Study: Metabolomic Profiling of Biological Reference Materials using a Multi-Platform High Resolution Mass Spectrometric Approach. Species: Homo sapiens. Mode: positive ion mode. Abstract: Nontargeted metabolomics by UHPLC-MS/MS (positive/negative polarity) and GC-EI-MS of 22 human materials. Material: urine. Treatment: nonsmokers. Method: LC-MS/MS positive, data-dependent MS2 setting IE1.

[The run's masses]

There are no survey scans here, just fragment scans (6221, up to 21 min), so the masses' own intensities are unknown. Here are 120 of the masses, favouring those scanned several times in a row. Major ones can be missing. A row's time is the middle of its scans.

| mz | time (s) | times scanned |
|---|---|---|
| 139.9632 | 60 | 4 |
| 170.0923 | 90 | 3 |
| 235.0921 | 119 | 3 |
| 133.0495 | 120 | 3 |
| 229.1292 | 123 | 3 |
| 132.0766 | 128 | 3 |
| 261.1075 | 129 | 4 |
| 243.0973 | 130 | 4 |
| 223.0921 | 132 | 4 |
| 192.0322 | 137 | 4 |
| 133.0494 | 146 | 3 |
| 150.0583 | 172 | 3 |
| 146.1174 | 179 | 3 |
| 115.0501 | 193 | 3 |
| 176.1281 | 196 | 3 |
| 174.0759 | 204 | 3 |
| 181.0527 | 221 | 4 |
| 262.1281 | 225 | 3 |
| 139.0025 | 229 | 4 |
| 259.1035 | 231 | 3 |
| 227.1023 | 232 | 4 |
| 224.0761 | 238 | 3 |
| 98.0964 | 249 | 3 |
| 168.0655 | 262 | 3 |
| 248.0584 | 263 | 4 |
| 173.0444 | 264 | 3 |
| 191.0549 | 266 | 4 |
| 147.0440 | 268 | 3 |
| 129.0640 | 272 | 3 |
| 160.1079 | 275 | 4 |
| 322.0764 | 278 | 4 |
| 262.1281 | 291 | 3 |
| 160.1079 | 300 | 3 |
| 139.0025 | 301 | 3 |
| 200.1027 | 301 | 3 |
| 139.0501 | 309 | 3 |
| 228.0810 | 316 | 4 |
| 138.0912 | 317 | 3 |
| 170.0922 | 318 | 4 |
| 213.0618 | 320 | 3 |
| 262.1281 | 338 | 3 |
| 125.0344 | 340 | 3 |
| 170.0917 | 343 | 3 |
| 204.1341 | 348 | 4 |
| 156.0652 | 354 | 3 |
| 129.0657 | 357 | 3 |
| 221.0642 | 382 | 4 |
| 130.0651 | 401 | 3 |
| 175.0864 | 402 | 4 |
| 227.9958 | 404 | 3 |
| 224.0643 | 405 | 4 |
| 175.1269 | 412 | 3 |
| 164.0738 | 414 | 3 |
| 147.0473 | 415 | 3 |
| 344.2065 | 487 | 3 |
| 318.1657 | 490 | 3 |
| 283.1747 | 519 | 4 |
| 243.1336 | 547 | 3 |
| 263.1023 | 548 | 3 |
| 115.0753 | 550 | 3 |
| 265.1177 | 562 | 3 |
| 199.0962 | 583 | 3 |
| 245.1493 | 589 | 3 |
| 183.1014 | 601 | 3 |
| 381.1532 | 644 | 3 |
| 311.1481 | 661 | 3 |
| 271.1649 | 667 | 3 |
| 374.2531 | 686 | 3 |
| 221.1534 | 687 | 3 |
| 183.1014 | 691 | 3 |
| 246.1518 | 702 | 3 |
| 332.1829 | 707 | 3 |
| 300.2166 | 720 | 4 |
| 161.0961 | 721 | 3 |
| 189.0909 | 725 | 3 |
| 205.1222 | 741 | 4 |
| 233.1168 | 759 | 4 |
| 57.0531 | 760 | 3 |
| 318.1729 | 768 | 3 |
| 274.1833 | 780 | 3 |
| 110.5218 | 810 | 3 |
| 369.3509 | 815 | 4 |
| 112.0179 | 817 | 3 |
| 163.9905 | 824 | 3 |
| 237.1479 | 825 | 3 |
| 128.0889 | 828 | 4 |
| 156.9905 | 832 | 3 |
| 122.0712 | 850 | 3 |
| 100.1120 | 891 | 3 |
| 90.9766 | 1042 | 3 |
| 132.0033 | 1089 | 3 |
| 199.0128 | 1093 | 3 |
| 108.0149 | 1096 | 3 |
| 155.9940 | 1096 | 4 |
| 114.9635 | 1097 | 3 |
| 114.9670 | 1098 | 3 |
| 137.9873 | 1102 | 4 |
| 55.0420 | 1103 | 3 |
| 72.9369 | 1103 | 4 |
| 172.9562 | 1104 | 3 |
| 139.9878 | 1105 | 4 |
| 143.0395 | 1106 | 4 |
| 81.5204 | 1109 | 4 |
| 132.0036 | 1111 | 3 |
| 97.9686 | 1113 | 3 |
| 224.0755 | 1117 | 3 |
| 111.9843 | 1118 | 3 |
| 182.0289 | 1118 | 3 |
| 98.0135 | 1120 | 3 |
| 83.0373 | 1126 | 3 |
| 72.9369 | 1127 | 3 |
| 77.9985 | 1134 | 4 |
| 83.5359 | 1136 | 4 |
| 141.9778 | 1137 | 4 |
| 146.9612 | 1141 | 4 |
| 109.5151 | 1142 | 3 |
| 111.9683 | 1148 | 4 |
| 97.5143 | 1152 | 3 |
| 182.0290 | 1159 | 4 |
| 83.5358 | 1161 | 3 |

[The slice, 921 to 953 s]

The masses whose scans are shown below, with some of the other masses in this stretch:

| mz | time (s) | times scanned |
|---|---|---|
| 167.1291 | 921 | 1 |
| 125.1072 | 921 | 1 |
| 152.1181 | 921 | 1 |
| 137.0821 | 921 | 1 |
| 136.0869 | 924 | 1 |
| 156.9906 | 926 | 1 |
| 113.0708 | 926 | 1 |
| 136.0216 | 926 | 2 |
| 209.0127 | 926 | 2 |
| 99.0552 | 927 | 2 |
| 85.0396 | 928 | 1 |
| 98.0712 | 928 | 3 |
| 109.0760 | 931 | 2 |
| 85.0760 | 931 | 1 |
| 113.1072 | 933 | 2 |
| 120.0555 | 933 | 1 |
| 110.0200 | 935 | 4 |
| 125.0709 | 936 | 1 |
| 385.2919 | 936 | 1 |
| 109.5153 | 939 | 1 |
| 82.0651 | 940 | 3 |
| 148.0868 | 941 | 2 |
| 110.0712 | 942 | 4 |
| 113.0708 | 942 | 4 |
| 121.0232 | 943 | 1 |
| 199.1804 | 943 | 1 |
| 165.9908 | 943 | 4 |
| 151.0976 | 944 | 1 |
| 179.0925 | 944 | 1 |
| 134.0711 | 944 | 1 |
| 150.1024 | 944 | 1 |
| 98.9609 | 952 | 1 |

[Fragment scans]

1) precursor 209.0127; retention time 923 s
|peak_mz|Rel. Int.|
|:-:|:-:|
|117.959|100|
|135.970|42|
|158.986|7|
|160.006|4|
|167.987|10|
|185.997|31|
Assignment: Reads as inorganic or metal-containing ion. Estimated probability 0.80.

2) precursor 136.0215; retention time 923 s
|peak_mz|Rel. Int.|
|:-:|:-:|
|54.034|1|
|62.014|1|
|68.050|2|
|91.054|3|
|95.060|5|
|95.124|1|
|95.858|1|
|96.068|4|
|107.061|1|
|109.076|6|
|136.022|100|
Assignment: Ion formula probably C7H6NS+.

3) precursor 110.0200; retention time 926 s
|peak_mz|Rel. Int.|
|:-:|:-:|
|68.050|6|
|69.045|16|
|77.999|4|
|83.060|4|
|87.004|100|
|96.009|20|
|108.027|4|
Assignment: Reads as inorganic or metal-containing ion. A better scan would help confirm this. Estimated probability 0.90.

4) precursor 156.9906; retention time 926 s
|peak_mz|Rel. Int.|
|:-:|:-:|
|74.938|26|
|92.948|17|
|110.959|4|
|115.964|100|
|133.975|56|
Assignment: Reads as inorganic or metal-containing ion. Estimated probability 0.80.

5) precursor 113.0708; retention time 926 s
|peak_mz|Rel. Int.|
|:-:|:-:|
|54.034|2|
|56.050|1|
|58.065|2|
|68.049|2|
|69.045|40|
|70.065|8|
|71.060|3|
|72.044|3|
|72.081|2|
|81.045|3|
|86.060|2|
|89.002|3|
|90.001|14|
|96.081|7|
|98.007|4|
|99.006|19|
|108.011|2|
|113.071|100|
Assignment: Likely formula C5H8N2O ([M+H]+, ion C5H9N2O+). Estimated probability 0.88.
Assigned peaks: 54.034: C3H4N+ (C2H5NO lost); 58.065: C3H8N+ (C2HNO lost); 68.049: C4H6N+ (CH3NO lost); 69.045: C3H5N2+ (C2H4O lost); 70.065: C4H8N+ (HNCO lost); 71.060: C3H7N2+ (C2H2O lost); 72.044: C3H6NO+ (C2H3N lost); 81.045: C4H5N2+ (CH4O lost); 86.060: C4H8NO+ (HCN lost); 113.071: precursor
Candidates for C5H8N2O [M+H]+, with the chance of each: OCCn1ccnc1: 45%; not listed: 55%

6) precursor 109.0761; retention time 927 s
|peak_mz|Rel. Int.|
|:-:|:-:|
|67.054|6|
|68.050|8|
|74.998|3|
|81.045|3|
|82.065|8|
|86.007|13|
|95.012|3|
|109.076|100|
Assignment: Composition C6H9N2+; not identified further. Estimated probability 1.00. Class: Diazines.
Assigned peaks: 67.054: C5H7+ (CH2N2 lost); 68.050: C4H6N+ (C2H3N lost); 81.045: C4H5N2+ (C2H4 lost); 82.065: C5H8N+ (HCN lost); 109.076: precursor

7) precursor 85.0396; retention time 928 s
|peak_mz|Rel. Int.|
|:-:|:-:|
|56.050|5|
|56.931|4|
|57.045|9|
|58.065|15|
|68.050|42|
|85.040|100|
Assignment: Likely formula C3H4N2O ([M+H]+, ion C3H5N2O+).

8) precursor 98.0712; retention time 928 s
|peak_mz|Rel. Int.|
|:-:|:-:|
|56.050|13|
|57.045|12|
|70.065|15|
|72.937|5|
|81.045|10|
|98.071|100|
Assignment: Composition C4H8N3+; not identified further. Estimated probability 1.00.
Assigned peaks: 56.050: C3H6N+ (CH2N2 lost); 57.045: C2H5N2+ (C2H3N lost); 81.045: C4H5N2+ (NH3 lost); 98.071: precursor

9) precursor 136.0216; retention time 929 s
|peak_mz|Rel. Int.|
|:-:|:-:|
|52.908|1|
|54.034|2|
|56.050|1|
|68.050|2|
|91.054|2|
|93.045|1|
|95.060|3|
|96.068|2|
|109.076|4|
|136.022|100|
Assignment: Ion formula probably C7H6NS+.

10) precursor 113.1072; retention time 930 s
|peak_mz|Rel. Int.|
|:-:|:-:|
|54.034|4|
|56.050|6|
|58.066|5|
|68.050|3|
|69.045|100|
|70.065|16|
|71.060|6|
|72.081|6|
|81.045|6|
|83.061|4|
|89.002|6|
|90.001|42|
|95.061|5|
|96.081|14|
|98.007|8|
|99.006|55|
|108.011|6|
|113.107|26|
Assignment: Likely formula C6H12N2 ([M+H]+, ion C6H13N2+). Estimated probability 0.88.
Assigned peaks: 54.034: C3H4N+ (C3H9N lost); 56.050: C3H6N+ (C3H7N lost); 58.066: C3H8N+ (C3H5N lost); 69.045: C3H5N2+ (C3H8 lost); 70.065: C4H8N+ (C2H5N lost); 71.060: C3H7N2+ (C3H6 lost); 72.081: C4H10N+ (C2H3N lost); 96.081: C6H10N+ (NH3 lost); 113.107: precursor

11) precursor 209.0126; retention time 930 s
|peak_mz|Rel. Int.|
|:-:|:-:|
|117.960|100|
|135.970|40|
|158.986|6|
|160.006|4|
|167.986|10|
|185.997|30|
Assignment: Reads as inorganic or metal-containing ion. Estimated probability 0.80.

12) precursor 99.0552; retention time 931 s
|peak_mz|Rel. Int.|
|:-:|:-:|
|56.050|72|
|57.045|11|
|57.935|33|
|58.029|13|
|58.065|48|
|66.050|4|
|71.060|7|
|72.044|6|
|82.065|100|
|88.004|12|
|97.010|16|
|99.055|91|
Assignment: Likely formula C4H6N2O ([M+H]+, ion C4H7N2O+).

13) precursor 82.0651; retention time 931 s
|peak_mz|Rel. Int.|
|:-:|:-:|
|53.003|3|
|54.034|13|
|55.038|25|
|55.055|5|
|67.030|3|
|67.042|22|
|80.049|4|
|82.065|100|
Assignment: Likely formula C5H7N ([M+H]+, ion C5H8N+). A better scan would help confirm this. Estimated probability 0.85.
Assigned peaks: 54.034: C3H4N+ (C2H4 lost); 55.055: C4H7+ (HCN lost); 82.065: precursor

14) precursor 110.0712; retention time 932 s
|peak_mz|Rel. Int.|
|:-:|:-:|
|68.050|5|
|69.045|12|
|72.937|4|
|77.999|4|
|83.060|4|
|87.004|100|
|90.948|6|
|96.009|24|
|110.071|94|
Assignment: Likely formula C5H7N3 ([M+H]+, ion C5H8N3+). Much of the strong signal is not assigned to this ion.

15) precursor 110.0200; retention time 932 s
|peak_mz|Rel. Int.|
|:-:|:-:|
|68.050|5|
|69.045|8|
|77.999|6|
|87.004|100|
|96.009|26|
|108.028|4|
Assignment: Reads as inorganic or metal-containing ion. A better scan would help confirm this. Estimated probability 0.90.

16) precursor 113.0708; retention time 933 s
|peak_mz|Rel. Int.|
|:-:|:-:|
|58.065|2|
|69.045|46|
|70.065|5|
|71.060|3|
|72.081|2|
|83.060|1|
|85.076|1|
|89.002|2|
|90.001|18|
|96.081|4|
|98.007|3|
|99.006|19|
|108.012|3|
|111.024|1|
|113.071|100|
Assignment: Likely formula C5H8N2O ([M+H]+, ion C5H9N2O+). Estimated probability 0.88.
Assigned peaks: 69.045: C3H5N2+ (C2H4O lost); 70.065: C4H8N+ (HNCO lost); 71.060: C3H7N2+ (C2H2O lost); 113.071: precursor
Candidates for C5H8N2O [M+H]+, with the chance of each: OCCn1ccnc1: 45%; not listed: 55%

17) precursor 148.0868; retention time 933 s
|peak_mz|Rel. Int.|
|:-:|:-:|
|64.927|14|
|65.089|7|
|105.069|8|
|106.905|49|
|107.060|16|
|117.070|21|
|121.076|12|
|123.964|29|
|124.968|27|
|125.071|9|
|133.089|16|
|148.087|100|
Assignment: Reads as inorganic or metal-containing ion. Estimated probability 0.80.

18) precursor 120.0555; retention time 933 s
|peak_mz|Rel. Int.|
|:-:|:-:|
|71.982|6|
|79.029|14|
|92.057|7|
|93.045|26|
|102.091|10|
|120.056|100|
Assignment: Composition C6H6N3+; not identified further. Estimated probability 1.00.
Assigned peaks: 79.029: C4H3N2+ (C2H3N lost); 93.045: C5H5N2+ (HCN lost); 120.056: precursor

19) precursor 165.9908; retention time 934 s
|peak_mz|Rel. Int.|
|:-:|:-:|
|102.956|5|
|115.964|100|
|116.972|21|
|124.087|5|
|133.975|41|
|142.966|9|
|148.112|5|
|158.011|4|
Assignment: Reads as inorganic or metal-containing ion. Estimated probability 0.80.

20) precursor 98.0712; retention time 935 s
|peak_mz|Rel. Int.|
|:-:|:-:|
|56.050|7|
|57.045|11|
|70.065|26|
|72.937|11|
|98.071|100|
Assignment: Composition C4H8N3+; not identified further.

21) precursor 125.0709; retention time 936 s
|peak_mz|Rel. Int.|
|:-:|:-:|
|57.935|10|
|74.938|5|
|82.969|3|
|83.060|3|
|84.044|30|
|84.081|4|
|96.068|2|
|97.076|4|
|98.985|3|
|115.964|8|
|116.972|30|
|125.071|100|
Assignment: Ion formula probably C6H9N2O+.

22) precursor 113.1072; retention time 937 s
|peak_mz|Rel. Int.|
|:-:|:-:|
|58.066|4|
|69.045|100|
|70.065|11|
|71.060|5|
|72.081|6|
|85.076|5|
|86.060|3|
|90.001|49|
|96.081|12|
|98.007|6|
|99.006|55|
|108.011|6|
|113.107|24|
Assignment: Likely formula C6H12N2 ([M+H]+, ion C6H13N2+). Estimated probability 0.89.
Assigned peaks: 69.045: C3H5N2+ (C3H8 lost); 70.065: C4H8N+ (C2H5N lost); 71.060: C3H7N2+ (C3H6 lost); 72.081: C4H10N+ (C2H3N lost); 85.076: C4H9N2+ (C2H4 lost); 96.081: C6H10N+ (NH3 lost); 113.107: precursor

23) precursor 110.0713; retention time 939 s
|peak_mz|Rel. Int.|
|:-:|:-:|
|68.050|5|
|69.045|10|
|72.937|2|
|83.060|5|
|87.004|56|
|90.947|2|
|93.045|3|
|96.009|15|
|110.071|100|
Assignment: Likely formula C5H7N3 ([M+H]+, ion C5H8N3+).

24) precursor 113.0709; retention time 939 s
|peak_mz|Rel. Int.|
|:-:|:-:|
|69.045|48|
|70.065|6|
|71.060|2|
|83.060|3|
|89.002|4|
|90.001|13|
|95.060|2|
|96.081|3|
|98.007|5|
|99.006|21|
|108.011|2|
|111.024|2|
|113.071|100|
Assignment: Likely formula C5H8N2O ([M+H]+, ion C5H9N2O+). Estimated probability 0.88.
Assigned peaks: 69.045: C3H5N2+ (C2H4O lost); 70.065: C4H8N+ (HNCO lost); 71.060: C3H7N2+ (C2H2O lost); 83.060: C4H7N2+ (CH2O lost); 113.071: precursor
Candidates for C5H8N2O [M+H]+, with the chance of each: OCCn1ccnc1: 45%; not listed: 55%

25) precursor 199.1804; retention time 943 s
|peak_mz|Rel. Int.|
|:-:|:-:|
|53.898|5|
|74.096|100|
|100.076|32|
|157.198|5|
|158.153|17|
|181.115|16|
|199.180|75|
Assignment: Likely formula C11H22N2O ([M+H]+, ion C11H23N2O+). Estimated probability 0.82.
Assigned peaks: 74.096: C4H12N+; 100.076: C5H10NO+ (C6H13N lost); 158.153: C9H20NO+ (C2H3N lost); 199.180: precursor
Candidates for C11H22N2O [M+H]+, with the chance of each: 3-cyclohexyl-1,1-diethylurea, CCN(CC)C(=O)NC1CCCCC1: 19%; not listed: 81%

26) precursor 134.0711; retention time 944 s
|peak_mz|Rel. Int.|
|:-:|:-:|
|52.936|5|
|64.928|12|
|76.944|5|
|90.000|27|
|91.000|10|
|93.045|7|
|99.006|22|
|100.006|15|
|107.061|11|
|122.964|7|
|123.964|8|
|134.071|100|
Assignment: Composition C7H8N3+; not identified further. Another ion of the same compound would help confirm this.

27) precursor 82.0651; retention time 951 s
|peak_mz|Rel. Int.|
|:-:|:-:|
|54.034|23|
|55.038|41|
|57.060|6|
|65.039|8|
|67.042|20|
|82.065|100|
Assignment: Likely formula C5H7N ([M+H]+, ion C5H8N+). Estimated probability 0.90.
Assigned peaks: 54.034: C3H4N+ (C2H4 lost); 65.039: C5H5+ (NH3 lost); 82.065: precursor

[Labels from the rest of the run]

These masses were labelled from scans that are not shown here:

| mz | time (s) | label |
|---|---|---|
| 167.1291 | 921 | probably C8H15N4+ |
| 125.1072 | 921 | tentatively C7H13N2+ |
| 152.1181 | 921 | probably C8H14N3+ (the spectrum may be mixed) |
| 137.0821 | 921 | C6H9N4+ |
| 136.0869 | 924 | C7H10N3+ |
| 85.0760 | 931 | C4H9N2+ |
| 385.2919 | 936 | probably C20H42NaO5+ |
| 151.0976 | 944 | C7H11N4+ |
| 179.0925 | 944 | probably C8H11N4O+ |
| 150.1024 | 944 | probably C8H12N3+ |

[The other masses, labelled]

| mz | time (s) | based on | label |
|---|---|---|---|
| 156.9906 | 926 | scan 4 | probably an inorganic or metal-containing ion |
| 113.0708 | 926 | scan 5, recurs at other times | probably C5H8N2O [M+H]+ (perhaps background, or a peak's tail) |
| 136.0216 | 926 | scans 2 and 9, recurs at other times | tentatively C7H6NS+ (perhaps background, or a peak's tail) |
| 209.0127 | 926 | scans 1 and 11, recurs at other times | probably an inorganic or metal-containing ion (perhaps background, or a peak's tail) |
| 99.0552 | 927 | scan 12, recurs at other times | probably C4H6N2O [M+H]+ (perhaps background, or a peak's tail) |
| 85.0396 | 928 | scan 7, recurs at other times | probably C3H4N2O [M+H]+ (perhaps background, or a peak's tail) |
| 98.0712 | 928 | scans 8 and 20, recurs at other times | C4H8N3+ (perhaps background, or a peak's tail) |
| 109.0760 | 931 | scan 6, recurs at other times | C6H9N2+ (perhaps background, or a peak's tail) |
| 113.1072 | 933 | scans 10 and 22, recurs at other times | probably C6H12N2 [M+H]+ (perhaps background, or a peak's tail) |
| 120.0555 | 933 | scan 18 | C6H6N3+ |
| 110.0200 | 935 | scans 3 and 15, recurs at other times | probably an inorganic or metal-containing ion (perhaps background, or a peak's tail) |
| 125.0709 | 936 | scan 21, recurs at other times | tentatively C6H9N2O+ (perhaps background, or a peak's tail) |
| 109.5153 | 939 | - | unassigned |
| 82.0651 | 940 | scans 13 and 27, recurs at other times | probably C5H7N [M+H]+ (perhaps background, or a peak's tail) |
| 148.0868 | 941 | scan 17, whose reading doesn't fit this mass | unassigned |
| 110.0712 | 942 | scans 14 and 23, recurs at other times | probably C5H7N3 [M+H]+ (the spectrum may be mixed) (perhaps background, or a peak's tail) |
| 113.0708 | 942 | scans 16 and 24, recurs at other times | probably C5H8N2O [M+H]+ (perhaps background, or a peak's tail) |
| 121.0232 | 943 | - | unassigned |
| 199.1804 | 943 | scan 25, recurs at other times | probably C11H22N2O [M+H]+ (perhaps background, or a peak's tail) |
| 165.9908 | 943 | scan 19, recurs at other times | probably an inorganic or metal-containing ion (perhaps background, or a peak's tail) |
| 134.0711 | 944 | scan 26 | probably C7H8N3+ |
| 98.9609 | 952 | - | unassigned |